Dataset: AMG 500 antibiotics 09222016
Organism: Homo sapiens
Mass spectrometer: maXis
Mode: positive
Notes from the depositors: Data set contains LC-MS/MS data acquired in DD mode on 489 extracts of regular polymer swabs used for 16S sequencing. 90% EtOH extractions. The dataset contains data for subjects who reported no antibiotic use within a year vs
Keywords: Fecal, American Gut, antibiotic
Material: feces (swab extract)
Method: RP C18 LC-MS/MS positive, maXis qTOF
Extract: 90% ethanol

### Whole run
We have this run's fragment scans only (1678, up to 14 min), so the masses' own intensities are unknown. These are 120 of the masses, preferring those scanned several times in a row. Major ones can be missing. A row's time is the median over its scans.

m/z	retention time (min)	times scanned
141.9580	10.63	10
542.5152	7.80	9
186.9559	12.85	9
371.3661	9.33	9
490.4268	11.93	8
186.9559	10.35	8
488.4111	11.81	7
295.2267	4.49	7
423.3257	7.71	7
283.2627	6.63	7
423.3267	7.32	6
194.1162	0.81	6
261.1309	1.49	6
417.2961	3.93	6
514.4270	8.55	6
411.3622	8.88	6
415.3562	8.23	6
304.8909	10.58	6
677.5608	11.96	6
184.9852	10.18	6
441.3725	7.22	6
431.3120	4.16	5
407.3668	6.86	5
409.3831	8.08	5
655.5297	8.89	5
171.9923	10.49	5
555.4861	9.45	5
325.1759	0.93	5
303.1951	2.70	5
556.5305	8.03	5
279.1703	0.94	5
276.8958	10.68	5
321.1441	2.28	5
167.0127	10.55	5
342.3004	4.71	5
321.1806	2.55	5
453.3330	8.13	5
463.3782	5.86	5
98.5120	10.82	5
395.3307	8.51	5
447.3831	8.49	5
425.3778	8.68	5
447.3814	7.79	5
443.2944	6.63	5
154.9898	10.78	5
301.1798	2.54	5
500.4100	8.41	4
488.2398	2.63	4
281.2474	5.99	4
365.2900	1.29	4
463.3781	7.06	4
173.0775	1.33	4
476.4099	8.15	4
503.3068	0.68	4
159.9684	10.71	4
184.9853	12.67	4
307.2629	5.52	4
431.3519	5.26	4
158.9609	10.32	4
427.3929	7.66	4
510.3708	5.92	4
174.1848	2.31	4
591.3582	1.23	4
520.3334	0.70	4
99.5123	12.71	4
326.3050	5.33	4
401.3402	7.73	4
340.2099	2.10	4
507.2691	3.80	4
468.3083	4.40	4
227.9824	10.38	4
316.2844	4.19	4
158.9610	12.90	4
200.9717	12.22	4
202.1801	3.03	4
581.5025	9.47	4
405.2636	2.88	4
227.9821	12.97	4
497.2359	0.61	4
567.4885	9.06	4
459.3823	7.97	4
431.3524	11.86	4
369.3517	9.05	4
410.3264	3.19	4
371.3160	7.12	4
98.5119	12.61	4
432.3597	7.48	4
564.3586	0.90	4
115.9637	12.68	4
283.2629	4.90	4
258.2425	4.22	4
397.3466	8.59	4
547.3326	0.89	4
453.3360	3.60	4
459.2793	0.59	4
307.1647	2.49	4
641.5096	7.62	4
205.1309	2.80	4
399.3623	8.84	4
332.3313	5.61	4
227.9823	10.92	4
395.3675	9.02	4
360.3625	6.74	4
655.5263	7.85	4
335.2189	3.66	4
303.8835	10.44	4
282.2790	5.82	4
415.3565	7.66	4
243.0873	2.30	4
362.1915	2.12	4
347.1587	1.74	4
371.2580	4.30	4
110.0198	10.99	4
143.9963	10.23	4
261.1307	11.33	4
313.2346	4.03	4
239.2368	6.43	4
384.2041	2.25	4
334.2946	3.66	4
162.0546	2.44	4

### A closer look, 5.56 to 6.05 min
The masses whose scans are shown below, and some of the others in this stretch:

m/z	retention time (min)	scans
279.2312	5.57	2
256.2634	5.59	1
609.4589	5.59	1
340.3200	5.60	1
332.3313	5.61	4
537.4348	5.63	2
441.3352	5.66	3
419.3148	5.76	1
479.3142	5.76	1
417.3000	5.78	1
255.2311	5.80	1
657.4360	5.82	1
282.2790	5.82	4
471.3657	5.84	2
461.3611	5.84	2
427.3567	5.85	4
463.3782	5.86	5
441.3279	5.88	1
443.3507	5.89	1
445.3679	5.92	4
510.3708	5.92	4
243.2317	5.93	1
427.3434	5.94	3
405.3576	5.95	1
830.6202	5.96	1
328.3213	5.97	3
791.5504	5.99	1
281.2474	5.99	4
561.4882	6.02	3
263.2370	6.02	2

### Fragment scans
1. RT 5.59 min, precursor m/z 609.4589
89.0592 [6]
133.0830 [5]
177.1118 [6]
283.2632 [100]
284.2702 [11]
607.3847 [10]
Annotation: Tentatively CCCCCCCCCCCCCCCC(=O)OCCOCCOCCOCCOCCOCCOCCOCCO or a related isomer (C32H64O10, [M+H]+).
Peak assignments: 283.2632 C18H35O2+; 177.1118 C8H17O4+; 89.0592 C4H9O2+

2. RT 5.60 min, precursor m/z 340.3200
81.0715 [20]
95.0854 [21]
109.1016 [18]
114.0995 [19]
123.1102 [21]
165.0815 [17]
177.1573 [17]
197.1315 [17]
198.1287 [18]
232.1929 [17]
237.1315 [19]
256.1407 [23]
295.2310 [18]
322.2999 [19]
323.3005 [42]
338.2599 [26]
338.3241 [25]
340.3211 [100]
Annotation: Low-mass fragments fit 95.0854 C7H11+. No formula scored well. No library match.

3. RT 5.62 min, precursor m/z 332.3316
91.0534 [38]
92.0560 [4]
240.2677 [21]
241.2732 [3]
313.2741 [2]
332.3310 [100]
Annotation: [M]+ of C23H42N: Benzyl-dimethyl-tetradecylammonium, CCCCCCCCCCCCCC[N+](C)(C)Cc1ccccc1, or an isomer much like it. Likely class: Benzene and substituted derivatives.
Peak assignments: 332.3310 C23H42N+ precursor; 240.2677 C16H34N+ loss of C7H8; 91.0534 C7H7+

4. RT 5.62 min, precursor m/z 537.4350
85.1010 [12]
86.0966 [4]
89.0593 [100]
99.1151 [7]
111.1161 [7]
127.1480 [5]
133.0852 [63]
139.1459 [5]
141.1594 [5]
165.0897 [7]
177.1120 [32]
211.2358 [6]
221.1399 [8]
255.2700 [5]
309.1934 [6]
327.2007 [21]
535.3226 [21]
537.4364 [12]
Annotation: Ion C29H61O8+, likely [M+H]+ of C29H60O8; structure open. Likely class: Organooxygen compounds.
Chance of each structure for C29H60O8 [M+H]+: CCCCCCCCCCCCCCCOCCOCCOCCOCCOCCOCCOCCO: 37%; CC(C)CCCC(C)CCCC(C)CCOCCOCCOCCOCCOCCOCCOCCO: 3%; other: 60%
Peak assignments: 537.4364 C29H61O8+ precursor; 327.2007 C14H31O8+; 165.0897 C10H13O2+; 127.1480 C9H19+; 111.1161 C8H15+; 85.1010 C6H13+

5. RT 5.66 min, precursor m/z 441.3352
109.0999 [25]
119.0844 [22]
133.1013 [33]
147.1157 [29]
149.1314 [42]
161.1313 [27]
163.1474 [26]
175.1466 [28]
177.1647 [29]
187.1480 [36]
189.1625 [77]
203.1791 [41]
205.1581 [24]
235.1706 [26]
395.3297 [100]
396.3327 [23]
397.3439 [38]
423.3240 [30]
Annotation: The ion is C29H45O3+.
Peak assignments: 423.3240 C29H43O2+ loss of H2O; 397.3439 C28H45O+ loss of CO2; 395.3297 C28H43O+ loss of CH2O2; 205.1581 C14H21O+; 203.1791 C15H23+; 189.1625 C14H21+; 187.1480 C14H19+; 175.1466 C13H19+; 163.1474 C12H19+; 161.1313 C12H17+; 149.1314 C11H17+; 147.1157 C11H15+; 133.1013 C10H13+; 119.0844 C9H11+; 109.0999 C8H13+

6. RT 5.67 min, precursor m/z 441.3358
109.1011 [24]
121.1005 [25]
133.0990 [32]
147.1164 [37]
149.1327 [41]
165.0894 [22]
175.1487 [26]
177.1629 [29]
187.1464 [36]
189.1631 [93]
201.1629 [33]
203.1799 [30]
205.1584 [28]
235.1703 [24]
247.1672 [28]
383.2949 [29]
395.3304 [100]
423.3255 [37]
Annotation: The ion is C29H45O3+.
Peak assignments: 423.3255 C29H43O2+ loss of H2O; 395.3304 C28H43O+ loss of CH2O2; 247.1672 C16H23O2+; 205.1584 C14H21O+; 201.1629 C15H21+; 189.1631 C14H21+; 177.1629 C13H21+; 165.0894 C10H13O2+; 149.1327 C11H17+; 147.1164 C11H15+; 121.1005 C9H13+; 109.1011 C8H13+

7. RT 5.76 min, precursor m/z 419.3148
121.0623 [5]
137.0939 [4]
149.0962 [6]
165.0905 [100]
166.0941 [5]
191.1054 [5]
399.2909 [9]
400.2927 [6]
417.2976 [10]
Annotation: Candidate ion formulas, none certain: C26H43O4+, score 0.73. Assuming C26H43O4+: fragments: 191.1054 C12H15O2+, 165.0905 C10H13O2+, 149.0962 C10H13O+. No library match.

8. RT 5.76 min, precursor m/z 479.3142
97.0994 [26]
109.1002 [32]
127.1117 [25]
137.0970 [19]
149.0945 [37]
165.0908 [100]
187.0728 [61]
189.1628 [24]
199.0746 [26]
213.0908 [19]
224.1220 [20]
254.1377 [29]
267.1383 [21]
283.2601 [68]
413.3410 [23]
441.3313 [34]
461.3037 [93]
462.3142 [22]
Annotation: Mass differences fit H2O to 461.3037. Low-mass fragments fit 165.0908 C10H13O2+, 127.1117 C8H15O+, 109.1002 C8H13+. No formula scored well. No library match.

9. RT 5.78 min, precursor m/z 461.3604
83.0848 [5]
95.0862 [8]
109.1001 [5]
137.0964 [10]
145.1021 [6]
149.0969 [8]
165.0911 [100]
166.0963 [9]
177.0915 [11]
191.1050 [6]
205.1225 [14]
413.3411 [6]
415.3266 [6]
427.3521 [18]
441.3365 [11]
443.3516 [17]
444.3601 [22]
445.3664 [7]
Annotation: Ion C29H49O4+, likely [M+H]+ of C29H48O4; structure open. Likely class: Prenol lipids.
Peak assignments: 444.3601 C29H48O3+•; 443.3516 C29H47O3+ loss of H2O; 413.3411 C28H45O2+ loss of CH4O2; 205.1225 C13H17O2+; 191.1050 C12H15O2+; 165.0911 C10H13O2+; 137.0964 C9H13O+; 109.1001 C8H13+; 83.0848 C6H11+

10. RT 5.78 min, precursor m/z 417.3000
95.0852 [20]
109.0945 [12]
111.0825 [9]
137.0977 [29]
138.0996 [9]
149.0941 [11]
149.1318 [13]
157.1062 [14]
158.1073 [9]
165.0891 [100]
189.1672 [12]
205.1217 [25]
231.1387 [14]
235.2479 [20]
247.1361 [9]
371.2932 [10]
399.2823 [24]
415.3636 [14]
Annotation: Tentative composition C26H41O4+. Some main peaks are unassigned, so the spectrum may be mixed.

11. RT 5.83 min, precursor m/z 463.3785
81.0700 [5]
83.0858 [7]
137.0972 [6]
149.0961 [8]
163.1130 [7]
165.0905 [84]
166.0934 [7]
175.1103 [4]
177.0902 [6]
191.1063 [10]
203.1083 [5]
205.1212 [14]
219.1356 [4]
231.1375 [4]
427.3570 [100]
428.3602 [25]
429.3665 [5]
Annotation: Tentatively Cc1c(C)c2c(c(C)c1O)CCC(C)(CCCC(C)CCCC(C)(O)CCCC(C)(C)O)O2 or a related isomer (C29H50O4, [M+H]+). Likely class: Prenol lipids.
Chance of each structure for C29H50O4 [M+H]+: Cc1c(C)c2c(c(C)c1O)CCC(C)(CCCC(C)CCCC(C)(O)CCCC(C)(C)O)O2: 37%; CC1=C(C)C(=O)C(CCC(C)(O)CCCC(C)CCCC(C)CCCC(C)(C)O)=C(C)C1=O: 10%; Cc1c(C)c2c(c(C)c1O)CCC(C)(CCCC(C)CC(O)CC(C)CCCC(C)(C)O)O2: 9%; Cc1c(C)c2c(c(C)c1O)CC(O)C(C)(CCCC(C)CCCC(C)CCCC(C)CO)O2 (in silico): 4%; other: 40%
Peak assignments: 427.3570 C29H47O2+ loss of 2 H2O; 231.1375 C15H19O2+; 205.1212 C13H17O2+; 191.1063 C12H15O2+; 177.0902 C11H13O2+; 175.1103 C12H15O+; 165.0905 C10H13O2+; 149.0961 C10H13O+; 83.0858 C6H11+; 81.0700 C6H9+

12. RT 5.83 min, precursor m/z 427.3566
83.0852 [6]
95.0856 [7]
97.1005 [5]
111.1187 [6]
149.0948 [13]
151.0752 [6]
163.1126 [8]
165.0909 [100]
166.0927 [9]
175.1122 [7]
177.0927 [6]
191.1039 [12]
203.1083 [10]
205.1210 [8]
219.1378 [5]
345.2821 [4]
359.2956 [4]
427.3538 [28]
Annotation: The ion is C29H47O2+. Likely class: Prenol lipids.
Chance of each structure for C29H46O2 [M+H]+: CC(C)=CCCC(C)=CCCC(C)CCCC1(C)CCc2c(C)c(O)c(C)c(C)c2O1: 28%; other: 72%
Peak assignments: 427.3538 C29H47O2+ precursor; 219.1378 C14H19O2+; 205.1210 C13H17O2+; 165.0909 C10H13O2+; 151.0752 C9H11O2+; 149.0948 C10H13O+; 97.1005 C7H13+; 95.0856 C7H11+; 83.0852 C6H11+

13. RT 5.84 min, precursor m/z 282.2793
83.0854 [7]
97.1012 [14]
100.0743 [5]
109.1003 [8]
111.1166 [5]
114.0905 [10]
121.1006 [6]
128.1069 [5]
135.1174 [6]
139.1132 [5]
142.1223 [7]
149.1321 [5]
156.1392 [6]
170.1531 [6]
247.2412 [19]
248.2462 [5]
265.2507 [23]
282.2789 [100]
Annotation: Tentatively the lipid FA 18:1 amide (C18H35NO, [M+H]+).
Peak assignments: 282.2789 C18H36NO+ precursor; 265.2507 C18H33O+ loss of NH3; 247.2412 C18H31+ loss of H2O + NH3; 170.1531 C10H20NO+; 149.1321 C11H17+; 142.1223 C8H16NO+; 128.1069 C7H14NO+; 121.1006 C9H13+; 114.0905 C6H12NO+; 111.1166 C8H15+; 109.1003 C8H13+; 97.1012 C7H13+; 83.0854 C6H11+

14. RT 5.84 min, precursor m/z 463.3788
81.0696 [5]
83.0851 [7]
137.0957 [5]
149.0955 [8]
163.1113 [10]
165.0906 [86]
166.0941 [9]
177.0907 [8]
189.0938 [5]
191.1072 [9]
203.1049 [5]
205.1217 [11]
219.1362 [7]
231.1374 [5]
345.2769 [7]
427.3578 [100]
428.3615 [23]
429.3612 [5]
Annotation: The ion is C29H51O4+.

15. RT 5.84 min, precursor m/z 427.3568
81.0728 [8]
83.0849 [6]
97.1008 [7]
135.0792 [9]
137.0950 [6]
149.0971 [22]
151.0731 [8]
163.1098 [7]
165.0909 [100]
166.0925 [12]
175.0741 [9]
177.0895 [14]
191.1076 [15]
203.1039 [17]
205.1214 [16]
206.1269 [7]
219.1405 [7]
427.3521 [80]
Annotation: Low-mass fragments fit 165.0909 C10H13O2+, 97.1008 C7H13+, 83.0849 C6H11+. No formula scored well. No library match.

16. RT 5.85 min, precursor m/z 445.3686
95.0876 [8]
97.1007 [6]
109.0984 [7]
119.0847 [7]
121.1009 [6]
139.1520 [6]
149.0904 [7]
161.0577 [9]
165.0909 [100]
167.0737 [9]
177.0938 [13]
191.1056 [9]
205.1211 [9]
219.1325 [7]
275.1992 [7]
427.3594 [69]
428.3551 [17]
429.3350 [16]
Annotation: Tentative composition C29H49O3+. A better scan would help confirm this.
Peak assignments: 429.3350 C28H45O3+ loss of CH4; 275.1992 C18H27O2+; 205.1211 C13H17O2+; 191.1056 C12H15O2+; 165.0909 C10H13O2+; 121.1009 C9H13+; 119.0847 C9H11+; 97.1007 C7H13+

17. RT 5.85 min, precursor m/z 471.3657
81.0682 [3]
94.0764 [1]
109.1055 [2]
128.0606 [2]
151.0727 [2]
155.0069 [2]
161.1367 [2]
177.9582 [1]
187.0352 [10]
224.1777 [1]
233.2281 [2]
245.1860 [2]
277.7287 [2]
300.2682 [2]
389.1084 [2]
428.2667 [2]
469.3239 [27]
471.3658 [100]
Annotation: The ion is C25H52NaO6+. This ion alone may not settle the call.

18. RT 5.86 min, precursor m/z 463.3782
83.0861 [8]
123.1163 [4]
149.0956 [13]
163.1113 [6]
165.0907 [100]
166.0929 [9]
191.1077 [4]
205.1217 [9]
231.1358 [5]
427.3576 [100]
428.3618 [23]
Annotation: Tentatively Cc1c(C)c2c(c(C)c1O)CCC(C)(CCCC(C)CCCC(C)(O)CCCC(C)(C)O)O2 or a related isomer (C29H50O4, [M+H]+).

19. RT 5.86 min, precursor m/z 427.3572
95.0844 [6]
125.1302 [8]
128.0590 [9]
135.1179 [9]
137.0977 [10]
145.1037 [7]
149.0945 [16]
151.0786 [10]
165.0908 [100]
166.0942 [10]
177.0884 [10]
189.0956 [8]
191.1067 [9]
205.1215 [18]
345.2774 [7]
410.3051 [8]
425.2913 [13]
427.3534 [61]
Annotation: Ion C29H47O2+, likely [M+H]+ of C29H46O2; structure open. Likely class: Prenol lipids.
Chance of each structure for C29H46O2 [M+H]+: CC(C)=CCCC(C)=CCCC(C)CCCC1(C)CCc2c(C)c(O)c(C)c(C)c2O1: 31%; C=CC(C(C)CCC=C(C)CCCC(C)C)C1(C)CCc2c(C)c(O)c(C)c(C)c2O1: 8%; other: 61%
Peak assignments: 427.3534 C29H47O2+ precursor; 345.2774 C23H37O2+ loss of C6H10; 205.1215 C13H17O2+; 191.1067 C12H15O2+; 165.0908 C10H13O2+; 95.0844 C7H11+

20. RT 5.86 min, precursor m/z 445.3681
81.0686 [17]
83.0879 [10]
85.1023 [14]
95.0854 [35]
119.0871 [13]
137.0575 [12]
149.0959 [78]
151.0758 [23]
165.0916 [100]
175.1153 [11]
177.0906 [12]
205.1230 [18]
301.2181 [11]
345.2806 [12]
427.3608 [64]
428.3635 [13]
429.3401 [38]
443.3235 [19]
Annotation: Tentative composition C29H49O3+.

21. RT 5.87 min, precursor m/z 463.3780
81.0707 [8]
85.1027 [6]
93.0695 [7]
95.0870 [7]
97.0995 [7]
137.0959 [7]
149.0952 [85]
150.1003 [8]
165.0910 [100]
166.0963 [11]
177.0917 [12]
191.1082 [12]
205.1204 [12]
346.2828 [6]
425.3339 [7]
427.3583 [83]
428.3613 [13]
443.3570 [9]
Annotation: Low-mass fragments fit 165.0910 C10H13O2+, 137.0959 C9H13O+, 93.0695 C7H9+. No formula scored well. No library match.

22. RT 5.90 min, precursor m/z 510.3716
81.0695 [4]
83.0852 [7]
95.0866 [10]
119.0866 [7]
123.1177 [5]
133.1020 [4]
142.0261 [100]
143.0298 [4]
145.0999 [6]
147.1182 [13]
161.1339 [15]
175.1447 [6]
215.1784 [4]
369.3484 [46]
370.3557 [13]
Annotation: Low-mass fragments fit 145.0999 C11H13+, 83.0852 C6H11+. No formula scored well. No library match.

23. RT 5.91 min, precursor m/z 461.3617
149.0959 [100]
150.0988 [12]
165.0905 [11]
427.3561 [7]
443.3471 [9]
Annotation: The ion is C29H49O4+. Likely class: Prenol lipids.
Peak assignments: 165.0905 C10H13O2+; 149.0959 C10H13O+

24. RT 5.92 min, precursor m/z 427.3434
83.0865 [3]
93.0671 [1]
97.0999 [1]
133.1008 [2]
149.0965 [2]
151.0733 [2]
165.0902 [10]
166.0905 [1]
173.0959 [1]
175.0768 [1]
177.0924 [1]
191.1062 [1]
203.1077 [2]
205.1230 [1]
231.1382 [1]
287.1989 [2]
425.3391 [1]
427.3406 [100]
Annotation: Low-mass fragments fit 133.1008 C10H13+. No formula scored well. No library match.

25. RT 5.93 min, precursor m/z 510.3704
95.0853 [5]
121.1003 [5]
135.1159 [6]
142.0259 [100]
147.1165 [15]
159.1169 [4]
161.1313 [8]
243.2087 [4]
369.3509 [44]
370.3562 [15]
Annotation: [M+H]+ of C29H52NO4P; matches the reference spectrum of CC(C)CCCC(C)C1CCC2C3CC=C4CC(OP(=O)(O)OCCN)CCC4(C)C3CCC12C. Isomers are not excluded.
Peak assignments: 369.3509 C27H45+ from *C1CCC2(C)C(=CCC3C2CCC2(C)C(C(C)CCCC(C)C)CCC32)C1; 243.2087 C18H27+; 161.1313 C12H17+; 159.1169 C12H15+; 147.1165 C11H15+; 142.0259 C2H9NO4P+; 135.1159 C10H15+; 121.1003 C9H13+; 95.0853 C7H11+

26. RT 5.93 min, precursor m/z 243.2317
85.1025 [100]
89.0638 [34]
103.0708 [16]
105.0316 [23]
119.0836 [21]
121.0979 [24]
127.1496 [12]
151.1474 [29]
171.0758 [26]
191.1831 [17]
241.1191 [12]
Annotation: Ion C15H31O2+, likely [M+H]+ of C15H30O2; structure open.

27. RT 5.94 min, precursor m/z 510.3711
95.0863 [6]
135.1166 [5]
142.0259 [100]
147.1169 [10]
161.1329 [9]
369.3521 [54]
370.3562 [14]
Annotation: [M+H]+ of C29H52NO4P; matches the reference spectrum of CC(C)CCCC(C)C1CCC2C3CC=C4CC(OP(=O)(O)OCCN)CCC4(C)C3CCC12C.
Peak assignments: 147.1169 C11H15+; 142.0259 C2H9NO4P+; 135.1166 C10H15+

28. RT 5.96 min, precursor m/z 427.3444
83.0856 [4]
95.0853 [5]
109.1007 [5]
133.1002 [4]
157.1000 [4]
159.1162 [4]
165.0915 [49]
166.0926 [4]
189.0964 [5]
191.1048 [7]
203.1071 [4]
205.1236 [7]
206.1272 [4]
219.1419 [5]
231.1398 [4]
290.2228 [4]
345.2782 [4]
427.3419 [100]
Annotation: Low-mass fragments fit 159.1162 C12H15+, 157.1000 C12H13+, 133.1002 C10H13+, 109.1007 C8H13+, 95.0853 C7H11+, 83.0856 C6H11+. No formula scored well. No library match.

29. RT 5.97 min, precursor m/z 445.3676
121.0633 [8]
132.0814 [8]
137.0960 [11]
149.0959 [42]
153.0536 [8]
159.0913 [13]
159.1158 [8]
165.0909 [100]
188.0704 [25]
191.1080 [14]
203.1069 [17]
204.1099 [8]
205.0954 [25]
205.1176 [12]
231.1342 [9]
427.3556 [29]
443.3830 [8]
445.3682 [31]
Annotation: Tentative composition C29H49O3+. Likely class: Prenol lipids.
Peak assignments: 445.3682 C29H49O3+ precursor; 427.3556 C29H47O2+ loss of H2O; 203.1069 C13H15O2+; 165.0909 C10H13O2+; 159.1158 C12H15+; 153.0536 C8H9O3+; 149.0959 C10H13O+; 137.0960 C9H13O+

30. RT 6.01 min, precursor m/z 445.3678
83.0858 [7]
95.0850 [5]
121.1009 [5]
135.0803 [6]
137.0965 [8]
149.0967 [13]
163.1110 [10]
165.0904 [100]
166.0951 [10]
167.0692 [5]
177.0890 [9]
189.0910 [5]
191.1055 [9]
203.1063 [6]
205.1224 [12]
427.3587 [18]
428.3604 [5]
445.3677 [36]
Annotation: The ion is C29H49O3+. Likely class: Prenol lipids.
Peak assignments: 445.3677 C29H49O3+ precursor; 205.1224 C13H17O2+; 203.1063 C13H15O2+; 191.1055 C12H15O2+; 189.0910 C12H13O2+; 167.0692 C9H11O3+; 165.0904 C10H13O2+; 163.1110 C11H15O+; 137.0965 C9H13O+; 135.0803 C9H11O+; 121.1009 C9H13+; 95.0850 C7H11+; 83.0858 C6H11+

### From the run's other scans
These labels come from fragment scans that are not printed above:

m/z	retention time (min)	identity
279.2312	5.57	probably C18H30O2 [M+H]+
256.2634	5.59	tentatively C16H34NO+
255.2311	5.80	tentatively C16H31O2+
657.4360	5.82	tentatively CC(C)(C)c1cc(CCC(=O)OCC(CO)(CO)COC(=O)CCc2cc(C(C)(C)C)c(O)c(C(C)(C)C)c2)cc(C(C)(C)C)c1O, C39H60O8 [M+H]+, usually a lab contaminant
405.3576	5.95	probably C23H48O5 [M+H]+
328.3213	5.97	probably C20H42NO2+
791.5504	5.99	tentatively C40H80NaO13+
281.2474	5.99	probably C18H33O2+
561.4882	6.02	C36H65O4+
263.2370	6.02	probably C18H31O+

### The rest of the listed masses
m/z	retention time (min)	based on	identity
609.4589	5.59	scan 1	tentatively CCCCCCCCCCCCCCCC(=O)OCCOCCOCCOCCOCCOCCOCCOCCO or an isomer, C32H64O10 [M+H]+, usually a lab contaminant
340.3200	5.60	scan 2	not assigned
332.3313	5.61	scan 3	Benzyl-dimethyl-tetradecylammonium or an isomer, C23H42N [M]+, usually a lab contaminant
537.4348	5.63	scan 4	probably C29H60O8 [M+H]+
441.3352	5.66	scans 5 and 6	C29H45O3+
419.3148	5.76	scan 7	not assigned
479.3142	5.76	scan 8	not assigned
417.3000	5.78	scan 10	tentatively C26H41O4+ (the spectrum may be mixed)
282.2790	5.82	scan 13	tentatively FA 18:1 amide, C18H35NO [M+H]+, usually a lab contaminant
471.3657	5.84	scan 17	probably C25H52NaO6+
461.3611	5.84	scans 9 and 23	probably C29H48O4 [M+H]+
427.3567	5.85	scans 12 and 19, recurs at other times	probably C29H46O2 [M+H]+ (perhaps background, or a peak's tail)
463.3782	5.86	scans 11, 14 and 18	tentatively Cc1c(C)c2c(c(C)c1O)CCC(C)(CCCC(C)CCCC(C)(O)CCCC(C)(C)O)O2 or an isomer, C29H50O4 [M+H]+
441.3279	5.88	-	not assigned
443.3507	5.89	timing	probably [M+H-H2O]+ of the molecule that gives 461.3611 (C29H48O4)
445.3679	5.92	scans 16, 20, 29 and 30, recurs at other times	tentatively C29H49O3+ (perhaps background, or a peak's tail)
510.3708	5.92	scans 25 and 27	putatively CC(C)CCCC(C)C1CCC2C3CC=C4CC(OP(=O)(O)OCCN)CCC4(C)C3CCC12C, C29H52NO4P [M+H]+
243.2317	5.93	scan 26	probably C15H30O2 [M+H]+
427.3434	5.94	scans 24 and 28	not assigned
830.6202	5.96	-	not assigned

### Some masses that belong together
- At 5.84 min, 2 masses probably come from one molecule, C29H48O4: 461.3611 [M+H]+ and 443.3507 [M+H-H2O]+.